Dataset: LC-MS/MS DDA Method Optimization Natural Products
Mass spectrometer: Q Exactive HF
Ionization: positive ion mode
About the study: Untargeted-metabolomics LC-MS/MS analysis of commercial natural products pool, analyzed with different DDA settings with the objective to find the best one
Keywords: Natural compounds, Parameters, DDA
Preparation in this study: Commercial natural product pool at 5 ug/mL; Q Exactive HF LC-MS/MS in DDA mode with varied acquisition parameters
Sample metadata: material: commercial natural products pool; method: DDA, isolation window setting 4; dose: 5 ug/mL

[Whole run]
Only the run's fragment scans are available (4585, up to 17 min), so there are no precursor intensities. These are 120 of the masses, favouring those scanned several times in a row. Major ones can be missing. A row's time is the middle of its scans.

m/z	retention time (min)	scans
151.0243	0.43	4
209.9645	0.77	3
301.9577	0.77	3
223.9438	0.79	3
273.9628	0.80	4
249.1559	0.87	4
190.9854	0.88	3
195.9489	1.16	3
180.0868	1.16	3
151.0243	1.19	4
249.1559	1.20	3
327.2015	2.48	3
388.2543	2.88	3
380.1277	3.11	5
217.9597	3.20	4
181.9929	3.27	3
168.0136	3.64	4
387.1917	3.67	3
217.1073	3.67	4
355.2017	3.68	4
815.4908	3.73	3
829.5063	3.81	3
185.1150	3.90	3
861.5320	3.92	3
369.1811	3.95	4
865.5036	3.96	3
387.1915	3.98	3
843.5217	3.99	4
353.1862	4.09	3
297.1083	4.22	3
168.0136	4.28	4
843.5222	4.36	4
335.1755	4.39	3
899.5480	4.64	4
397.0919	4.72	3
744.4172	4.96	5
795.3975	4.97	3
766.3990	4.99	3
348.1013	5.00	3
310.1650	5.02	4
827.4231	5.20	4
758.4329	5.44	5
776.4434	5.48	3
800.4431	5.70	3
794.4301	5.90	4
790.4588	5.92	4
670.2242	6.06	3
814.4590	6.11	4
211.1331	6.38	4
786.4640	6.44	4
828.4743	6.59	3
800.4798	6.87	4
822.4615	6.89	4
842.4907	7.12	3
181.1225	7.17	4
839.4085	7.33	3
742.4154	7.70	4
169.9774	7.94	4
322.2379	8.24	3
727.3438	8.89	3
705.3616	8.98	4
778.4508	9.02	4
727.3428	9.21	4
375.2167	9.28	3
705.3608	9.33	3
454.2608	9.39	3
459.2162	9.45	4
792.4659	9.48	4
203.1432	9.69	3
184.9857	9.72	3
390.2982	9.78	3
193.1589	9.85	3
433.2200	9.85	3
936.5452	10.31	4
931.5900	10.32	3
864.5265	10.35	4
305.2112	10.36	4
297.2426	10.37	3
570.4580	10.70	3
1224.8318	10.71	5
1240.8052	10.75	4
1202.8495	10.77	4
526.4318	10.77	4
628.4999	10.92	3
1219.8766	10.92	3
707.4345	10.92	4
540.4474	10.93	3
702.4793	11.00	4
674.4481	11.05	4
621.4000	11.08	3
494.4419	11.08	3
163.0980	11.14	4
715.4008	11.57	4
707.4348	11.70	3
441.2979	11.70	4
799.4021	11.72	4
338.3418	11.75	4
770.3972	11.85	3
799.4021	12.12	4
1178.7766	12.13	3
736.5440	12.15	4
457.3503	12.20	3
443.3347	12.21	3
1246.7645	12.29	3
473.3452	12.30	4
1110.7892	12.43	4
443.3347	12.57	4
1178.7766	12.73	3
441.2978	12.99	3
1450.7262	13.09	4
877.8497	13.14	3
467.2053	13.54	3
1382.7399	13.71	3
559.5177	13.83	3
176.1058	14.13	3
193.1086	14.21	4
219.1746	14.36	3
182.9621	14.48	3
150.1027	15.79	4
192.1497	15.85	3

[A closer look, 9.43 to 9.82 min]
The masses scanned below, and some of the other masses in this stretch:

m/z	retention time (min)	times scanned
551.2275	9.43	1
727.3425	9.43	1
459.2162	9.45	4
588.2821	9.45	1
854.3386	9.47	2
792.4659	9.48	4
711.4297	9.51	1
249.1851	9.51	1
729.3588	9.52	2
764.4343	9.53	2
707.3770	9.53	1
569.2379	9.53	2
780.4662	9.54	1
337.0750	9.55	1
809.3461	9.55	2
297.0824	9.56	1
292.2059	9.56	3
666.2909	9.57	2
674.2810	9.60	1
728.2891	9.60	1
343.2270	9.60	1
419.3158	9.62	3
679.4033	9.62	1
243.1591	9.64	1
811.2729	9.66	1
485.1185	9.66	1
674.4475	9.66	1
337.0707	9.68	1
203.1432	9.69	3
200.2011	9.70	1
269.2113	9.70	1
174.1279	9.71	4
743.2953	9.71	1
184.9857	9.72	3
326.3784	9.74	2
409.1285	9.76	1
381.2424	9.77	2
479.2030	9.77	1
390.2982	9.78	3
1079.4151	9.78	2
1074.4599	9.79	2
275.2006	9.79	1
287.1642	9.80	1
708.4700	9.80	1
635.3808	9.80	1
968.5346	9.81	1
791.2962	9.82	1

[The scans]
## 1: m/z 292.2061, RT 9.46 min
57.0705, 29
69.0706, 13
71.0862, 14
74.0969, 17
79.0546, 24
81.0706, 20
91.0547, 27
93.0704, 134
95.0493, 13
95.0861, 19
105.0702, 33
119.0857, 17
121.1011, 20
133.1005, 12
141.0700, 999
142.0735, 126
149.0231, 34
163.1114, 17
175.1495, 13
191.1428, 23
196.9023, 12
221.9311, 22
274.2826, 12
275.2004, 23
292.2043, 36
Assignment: Fragments: 141.0700 C11H9+, 93.0704 C7H9+. Composition C21H26N+; not identified further. Class: Naphthalenes.

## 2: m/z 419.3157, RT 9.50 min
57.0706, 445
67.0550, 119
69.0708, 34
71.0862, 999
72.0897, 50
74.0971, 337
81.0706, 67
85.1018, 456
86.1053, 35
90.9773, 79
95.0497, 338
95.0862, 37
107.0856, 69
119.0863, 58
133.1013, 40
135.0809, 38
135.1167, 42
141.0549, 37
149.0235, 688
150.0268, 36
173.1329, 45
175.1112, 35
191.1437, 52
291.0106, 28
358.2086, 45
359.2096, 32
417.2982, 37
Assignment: Peaks explained: 149.0235 C8H5O3+, 71.0862 C5H11+. Likely formula C26H42O4 ([M+H]+, ion C26H43O4+). Class: Benzene and substituted derivatives.

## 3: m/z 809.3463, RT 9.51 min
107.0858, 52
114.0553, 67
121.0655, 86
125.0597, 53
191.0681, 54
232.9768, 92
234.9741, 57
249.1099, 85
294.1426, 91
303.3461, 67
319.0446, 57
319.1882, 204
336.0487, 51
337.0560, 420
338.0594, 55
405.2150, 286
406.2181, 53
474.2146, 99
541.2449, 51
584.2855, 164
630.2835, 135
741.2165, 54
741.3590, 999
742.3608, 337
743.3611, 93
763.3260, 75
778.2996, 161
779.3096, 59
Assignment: Small ions: 125.0597 C7H9O2+, 121.0655 C8H9O+, 114.0553 C5H8NO2+, 107.0858 C8H11+.

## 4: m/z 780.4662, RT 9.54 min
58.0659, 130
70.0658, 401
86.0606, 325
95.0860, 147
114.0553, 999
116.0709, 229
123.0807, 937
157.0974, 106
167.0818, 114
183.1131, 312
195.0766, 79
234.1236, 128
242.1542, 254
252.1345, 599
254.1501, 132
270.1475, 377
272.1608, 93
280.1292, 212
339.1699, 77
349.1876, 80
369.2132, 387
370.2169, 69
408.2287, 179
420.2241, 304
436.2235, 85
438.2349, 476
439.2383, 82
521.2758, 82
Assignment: Small ions: 123.0807 C8H11O+, 116.0709 C5H10NO2+, 114.0553 C5H8NO2+, 95.0860 C7H11+, 86.0606 C4H8NO+.

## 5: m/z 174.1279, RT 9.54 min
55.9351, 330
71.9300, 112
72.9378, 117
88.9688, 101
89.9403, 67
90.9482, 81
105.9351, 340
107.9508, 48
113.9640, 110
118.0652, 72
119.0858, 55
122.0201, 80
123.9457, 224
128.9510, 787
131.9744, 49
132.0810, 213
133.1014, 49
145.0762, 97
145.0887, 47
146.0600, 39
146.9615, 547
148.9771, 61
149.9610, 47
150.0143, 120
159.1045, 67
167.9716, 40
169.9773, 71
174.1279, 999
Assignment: Precursor loses C3H6 to 132.0810. Fragment formulas: 133.1014 C10H13+, 132.0810 C9H10N+, 119.0858 C9H11+, 118.0652 C8H8N+. Tentative composition C12H16N+. Some main peaks are unassigned, so the spectrum may be mixed.

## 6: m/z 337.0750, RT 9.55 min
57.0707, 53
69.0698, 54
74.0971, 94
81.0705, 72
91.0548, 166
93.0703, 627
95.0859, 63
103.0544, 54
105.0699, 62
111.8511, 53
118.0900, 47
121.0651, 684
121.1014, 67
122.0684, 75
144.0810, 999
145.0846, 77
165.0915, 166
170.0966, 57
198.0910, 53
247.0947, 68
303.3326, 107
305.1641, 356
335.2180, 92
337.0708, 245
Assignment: Small ions: 165.0915 C10H13O2+, 144.0810 C10H10N+, 121.0651 C8H9O+, 93.0703 C7H9+, 91.0548 C7H7+. Ranked ion formulas (unconfirmed): C11H14N4NaO7+, score 0.13; C16H15ClFN2O3+, score 0.10.

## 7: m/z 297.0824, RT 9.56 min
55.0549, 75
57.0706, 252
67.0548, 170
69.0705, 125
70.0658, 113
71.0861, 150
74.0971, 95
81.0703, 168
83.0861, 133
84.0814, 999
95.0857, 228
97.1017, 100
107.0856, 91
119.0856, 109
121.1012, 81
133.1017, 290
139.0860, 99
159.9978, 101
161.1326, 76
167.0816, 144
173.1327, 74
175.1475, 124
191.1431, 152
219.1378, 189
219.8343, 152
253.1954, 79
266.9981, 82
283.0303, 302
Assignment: Small ions: 167.0816 C8H11N2O2+, 95.0857 C7H11+, 84.0814 C5H10N+, 81.0703 C6H9+, 71.0861 C5H11+.

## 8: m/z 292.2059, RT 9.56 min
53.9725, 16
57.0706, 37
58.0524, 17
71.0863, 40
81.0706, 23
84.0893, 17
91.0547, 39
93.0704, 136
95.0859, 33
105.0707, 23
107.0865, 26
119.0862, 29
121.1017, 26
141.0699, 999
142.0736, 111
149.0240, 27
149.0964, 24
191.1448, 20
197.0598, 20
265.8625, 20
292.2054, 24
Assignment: Peaks explained: 141.0699 C11H9+, 93.0704 C7H9+. Composition C21H26N+; not identified further. Class: Naphthalenes.

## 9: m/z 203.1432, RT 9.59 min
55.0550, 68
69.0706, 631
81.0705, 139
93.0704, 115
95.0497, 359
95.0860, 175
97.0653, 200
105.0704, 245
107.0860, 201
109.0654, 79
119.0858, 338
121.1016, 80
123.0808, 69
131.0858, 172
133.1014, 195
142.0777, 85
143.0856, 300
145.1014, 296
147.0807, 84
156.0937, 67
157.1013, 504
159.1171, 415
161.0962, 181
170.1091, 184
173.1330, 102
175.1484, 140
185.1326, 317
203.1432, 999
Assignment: Peaks explained: 159.1171 C12H15+, 157.1013 C12H13+, 69.0706 C5H9+. Composition C14H19O+; not identified further.

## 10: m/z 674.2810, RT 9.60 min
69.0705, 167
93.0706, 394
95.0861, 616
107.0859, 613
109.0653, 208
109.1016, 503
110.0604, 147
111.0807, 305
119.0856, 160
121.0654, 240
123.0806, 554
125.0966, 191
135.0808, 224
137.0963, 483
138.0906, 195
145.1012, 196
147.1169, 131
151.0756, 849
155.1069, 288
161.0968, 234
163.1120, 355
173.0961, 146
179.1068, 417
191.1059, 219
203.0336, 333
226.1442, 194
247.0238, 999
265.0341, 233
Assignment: Ranked ion formulas (unconfirmed): C34H44NO13+, score 0.59. If C34H44NO13+: assigned product ions: 247.0238 C12H7O6+, 151.0756 C9H11O2+, 95.0861 C7H11+.

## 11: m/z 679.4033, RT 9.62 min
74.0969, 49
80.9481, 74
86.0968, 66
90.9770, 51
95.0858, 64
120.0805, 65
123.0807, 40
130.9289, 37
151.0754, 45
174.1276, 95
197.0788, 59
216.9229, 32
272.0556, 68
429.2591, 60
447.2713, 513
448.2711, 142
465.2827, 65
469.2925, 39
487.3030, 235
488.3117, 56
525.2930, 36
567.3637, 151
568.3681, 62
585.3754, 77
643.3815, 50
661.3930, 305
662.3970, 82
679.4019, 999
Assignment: Precursor loses H2O to 661.3930. Small ions: 174.1276 C12H16N+, 123.0807 C8H11O+, 95.0858 C7H11+, 86.0968 C5H12N+, 74.0969 C4H12N+.

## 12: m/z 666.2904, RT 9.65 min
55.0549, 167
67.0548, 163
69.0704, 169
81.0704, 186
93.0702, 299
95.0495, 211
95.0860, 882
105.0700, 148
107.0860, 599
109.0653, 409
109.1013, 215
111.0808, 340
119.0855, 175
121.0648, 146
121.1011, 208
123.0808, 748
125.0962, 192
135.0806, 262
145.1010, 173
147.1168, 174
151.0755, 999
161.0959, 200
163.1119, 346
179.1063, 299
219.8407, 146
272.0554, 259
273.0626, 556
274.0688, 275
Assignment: Fragments: 151.0755 C9H11O2+, 123.0808 C8H11O+, 95.0860 C7H11+. Tentative composition C36H44NO11+.

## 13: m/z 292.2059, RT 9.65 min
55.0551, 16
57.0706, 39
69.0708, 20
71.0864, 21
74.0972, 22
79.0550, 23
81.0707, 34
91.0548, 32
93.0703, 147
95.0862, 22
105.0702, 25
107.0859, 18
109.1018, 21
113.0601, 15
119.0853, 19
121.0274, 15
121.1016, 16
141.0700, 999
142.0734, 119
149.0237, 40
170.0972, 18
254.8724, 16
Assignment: Composition C21H26N+; not identified further. Class: Naphthalenes.

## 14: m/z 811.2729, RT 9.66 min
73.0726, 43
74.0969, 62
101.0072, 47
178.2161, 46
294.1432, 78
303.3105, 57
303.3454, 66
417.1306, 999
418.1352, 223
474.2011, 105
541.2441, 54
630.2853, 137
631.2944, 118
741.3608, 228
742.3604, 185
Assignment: Assigned ions: 541.2441 C30H37O9+, 417.1306 C23H22NaO6+. Tentative composition C46H44NaO12+.

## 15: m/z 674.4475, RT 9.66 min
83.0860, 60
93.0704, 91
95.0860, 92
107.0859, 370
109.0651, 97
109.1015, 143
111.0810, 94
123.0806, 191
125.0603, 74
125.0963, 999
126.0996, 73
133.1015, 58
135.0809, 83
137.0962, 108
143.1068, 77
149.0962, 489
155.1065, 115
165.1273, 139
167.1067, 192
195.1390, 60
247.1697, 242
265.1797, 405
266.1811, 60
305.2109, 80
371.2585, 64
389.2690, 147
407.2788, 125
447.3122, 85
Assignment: Assigned ions: 149.0962 C10H13O+, 125.0963 C8H13O+. [M+NH4]+ of C35H60O11; a weak lead is Monensin B, COC(C(C)C(=O)O)C(C)C1OC2(CCC(C)(C3CCC(C)(C4OC(C5OC(O)(CO)C(C)CC5C)CC4C)O3)O2)CC(O)C1C or something close to it. Class: Fatty Acyls.
Structure candidates for C35H60O11 [M+NH4]+, most likely first: Monensin B, COC(C(C)C(=O)O)C(C)C1OC2(CCC(C)(C3CCC(C)(C4OC(C5OC(O)(CO)C(C)CC5C)CC4C)O3)O2)CC(O)C1C, p=0.24; CCC1(C2OC(C3OC(O)(CO)C(C)CC3C)CC2C)CCC(C2(C)CCC3(CC(O)C(C)C(C(C)C(O)C(C)C(=O)O)O3)O2)O1, p=0.05; not listed, p=0.71

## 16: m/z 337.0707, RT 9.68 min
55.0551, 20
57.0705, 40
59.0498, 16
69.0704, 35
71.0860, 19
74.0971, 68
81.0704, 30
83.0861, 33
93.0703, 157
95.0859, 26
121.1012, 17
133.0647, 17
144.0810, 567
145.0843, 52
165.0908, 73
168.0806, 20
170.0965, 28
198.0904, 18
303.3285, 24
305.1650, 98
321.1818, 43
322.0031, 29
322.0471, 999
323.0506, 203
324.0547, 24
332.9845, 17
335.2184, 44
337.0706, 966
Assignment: Small ions: 144.0810 C10H10N+, 93.0703 C7H9+.

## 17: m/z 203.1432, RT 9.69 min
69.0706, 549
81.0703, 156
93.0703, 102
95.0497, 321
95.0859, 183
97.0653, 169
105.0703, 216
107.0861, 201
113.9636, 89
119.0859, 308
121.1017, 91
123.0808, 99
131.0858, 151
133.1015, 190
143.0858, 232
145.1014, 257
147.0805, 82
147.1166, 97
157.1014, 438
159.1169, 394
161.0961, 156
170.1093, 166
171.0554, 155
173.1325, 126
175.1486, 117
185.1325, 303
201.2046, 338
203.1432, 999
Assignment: Fragment formulas: 159.1169 C12H15+, 157.1014 C12H13+, 69.0706 C5H9+. Composition C14H19O+; not identified further.

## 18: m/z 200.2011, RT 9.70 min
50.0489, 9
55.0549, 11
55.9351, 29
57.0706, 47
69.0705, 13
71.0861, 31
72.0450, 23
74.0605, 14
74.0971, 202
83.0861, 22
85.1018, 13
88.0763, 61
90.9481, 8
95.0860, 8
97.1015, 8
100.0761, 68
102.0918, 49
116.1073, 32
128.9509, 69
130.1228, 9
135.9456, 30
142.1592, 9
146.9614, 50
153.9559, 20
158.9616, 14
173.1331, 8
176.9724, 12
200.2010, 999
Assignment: Peaks explained: 100.0761 C5H10NO+, 88.0763 C4H10NO+, 74.0971 C4H12N+. Likely formula C12H25NO ([M+H]+, ion C12H26NO+).

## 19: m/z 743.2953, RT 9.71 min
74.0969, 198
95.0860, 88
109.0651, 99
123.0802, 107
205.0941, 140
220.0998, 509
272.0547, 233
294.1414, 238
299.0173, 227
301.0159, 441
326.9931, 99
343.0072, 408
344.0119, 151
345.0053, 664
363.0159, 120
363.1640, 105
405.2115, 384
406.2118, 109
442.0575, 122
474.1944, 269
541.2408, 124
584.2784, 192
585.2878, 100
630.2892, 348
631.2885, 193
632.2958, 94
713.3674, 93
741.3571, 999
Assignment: Small ions: 109.0651 C7H9O+, 95.0860 C7H11+, 74.0969 C4H12N+.

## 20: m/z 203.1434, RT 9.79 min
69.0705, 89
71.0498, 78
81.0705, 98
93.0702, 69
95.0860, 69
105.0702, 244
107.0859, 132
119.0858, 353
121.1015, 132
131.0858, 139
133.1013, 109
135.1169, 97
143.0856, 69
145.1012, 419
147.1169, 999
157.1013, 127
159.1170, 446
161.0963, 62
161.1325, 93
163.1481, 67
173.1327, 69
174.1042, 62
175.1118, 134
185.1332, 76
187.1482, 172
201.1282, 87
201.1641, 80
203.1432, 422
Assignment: Fragment formulas: 159.1170 C12H15+, 147.1169 C11H15+, 145.1012 C11H13+, 131.0858 C10H11+, 119.0858 C9H11+, 105.0702 C8H9+. Composition C14H19O+; not identified further.

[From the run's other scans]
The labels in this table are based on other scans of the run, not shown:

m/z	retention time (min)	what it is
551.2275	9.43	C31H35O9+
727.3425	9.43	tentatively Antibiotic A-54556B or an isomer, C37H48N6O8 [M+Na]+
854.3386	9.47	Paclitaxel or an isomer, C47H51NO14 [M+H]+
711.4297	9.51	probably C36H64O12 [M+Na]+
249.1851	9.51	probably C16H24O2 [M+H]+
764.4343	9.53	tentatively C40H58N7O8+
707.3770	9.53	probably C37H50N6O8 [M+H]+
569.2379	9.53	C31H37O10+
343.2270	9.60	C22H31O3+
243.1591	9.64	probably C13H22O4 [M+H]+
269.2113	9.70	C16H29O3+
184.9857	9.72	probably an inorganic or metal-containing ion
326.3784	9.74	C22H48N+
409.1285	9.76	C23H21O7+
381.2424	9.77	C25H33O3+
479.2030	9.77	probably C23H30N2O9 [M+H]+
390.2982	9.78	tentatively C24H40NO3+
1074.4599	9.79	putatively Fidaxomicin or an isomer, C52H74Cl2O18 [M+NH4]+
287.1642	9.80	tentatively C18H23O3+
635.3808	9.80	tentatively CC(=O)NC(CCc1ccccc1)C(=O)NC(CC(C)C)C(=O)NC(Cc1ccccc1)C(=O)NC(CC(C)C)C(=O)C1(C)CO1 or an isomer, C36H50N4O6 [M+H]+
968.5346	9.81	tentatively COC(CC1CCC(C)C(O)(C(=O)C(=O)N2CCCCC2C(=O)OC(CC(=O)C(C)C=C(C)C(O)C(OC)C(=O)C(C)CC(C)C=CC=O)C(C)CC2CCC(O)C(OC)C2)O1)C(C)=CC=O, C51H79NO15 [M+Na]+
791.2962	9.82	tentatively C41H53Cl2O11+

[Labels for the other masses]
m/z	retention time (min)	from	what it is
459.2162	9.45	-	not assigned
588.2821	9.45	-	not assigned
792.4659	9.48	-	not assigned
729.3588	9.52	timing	probably [M+Na]+ of the molecule that gives 707.3770 (C37H50N6O8)
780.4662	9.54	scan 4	not assigned
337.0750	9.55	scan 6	not assigned
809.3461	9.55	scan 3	not assigned
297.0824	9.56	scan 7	not assigned
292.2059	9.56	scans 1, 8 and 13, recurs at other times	C21H26N+ (perhaps background, or a peak's tail)
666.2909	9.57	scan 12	tentatively C36H44NO11+
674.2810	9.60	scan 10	not assigned
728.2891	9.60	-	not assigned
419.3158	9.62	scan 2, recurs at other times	probably C26H42O4 [M+H]+ (perhaps background, or a peak's tail)
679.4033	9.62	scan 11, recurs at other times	not assigned (perhaps background, or a peak's tail)
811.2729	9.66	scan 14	tentatively C46H44NaO12+
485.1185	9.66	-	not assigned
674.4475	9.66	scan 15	tentatively Monensin B or an isomer, C35H60O11 [M+NH4]+
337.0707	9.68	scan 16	not assigned
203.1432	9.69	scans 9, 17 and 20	C14H19O+
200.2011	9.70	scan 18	probably C12H25NO [M+H]+
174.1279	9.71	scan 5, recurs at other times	tentatively C12H16N+ (the spectrum may be mixed) (perhaps background, or a peak's tail)
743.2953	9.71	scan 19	not assigned
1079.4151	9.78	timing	probably [M+Na]+ of the molecule that gives 1074.4599 (putatively Fidaxomicin or an isomer)
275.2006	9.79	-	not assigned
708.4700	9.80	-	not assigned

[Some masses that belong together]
- At 9.53 min, 2 masses probably come from one molecule, C37H50N6O8: 707.3770 [M+H]+ and 729.3588 [M+Na]+.
- At 9.79 min, 2 masses probably come from one molecule, putatively Fidaxomicin or an isomer (C52H74Cl2O18): 1074.4599 [M+NH4]+ and 1079.4151 [M+Na]+.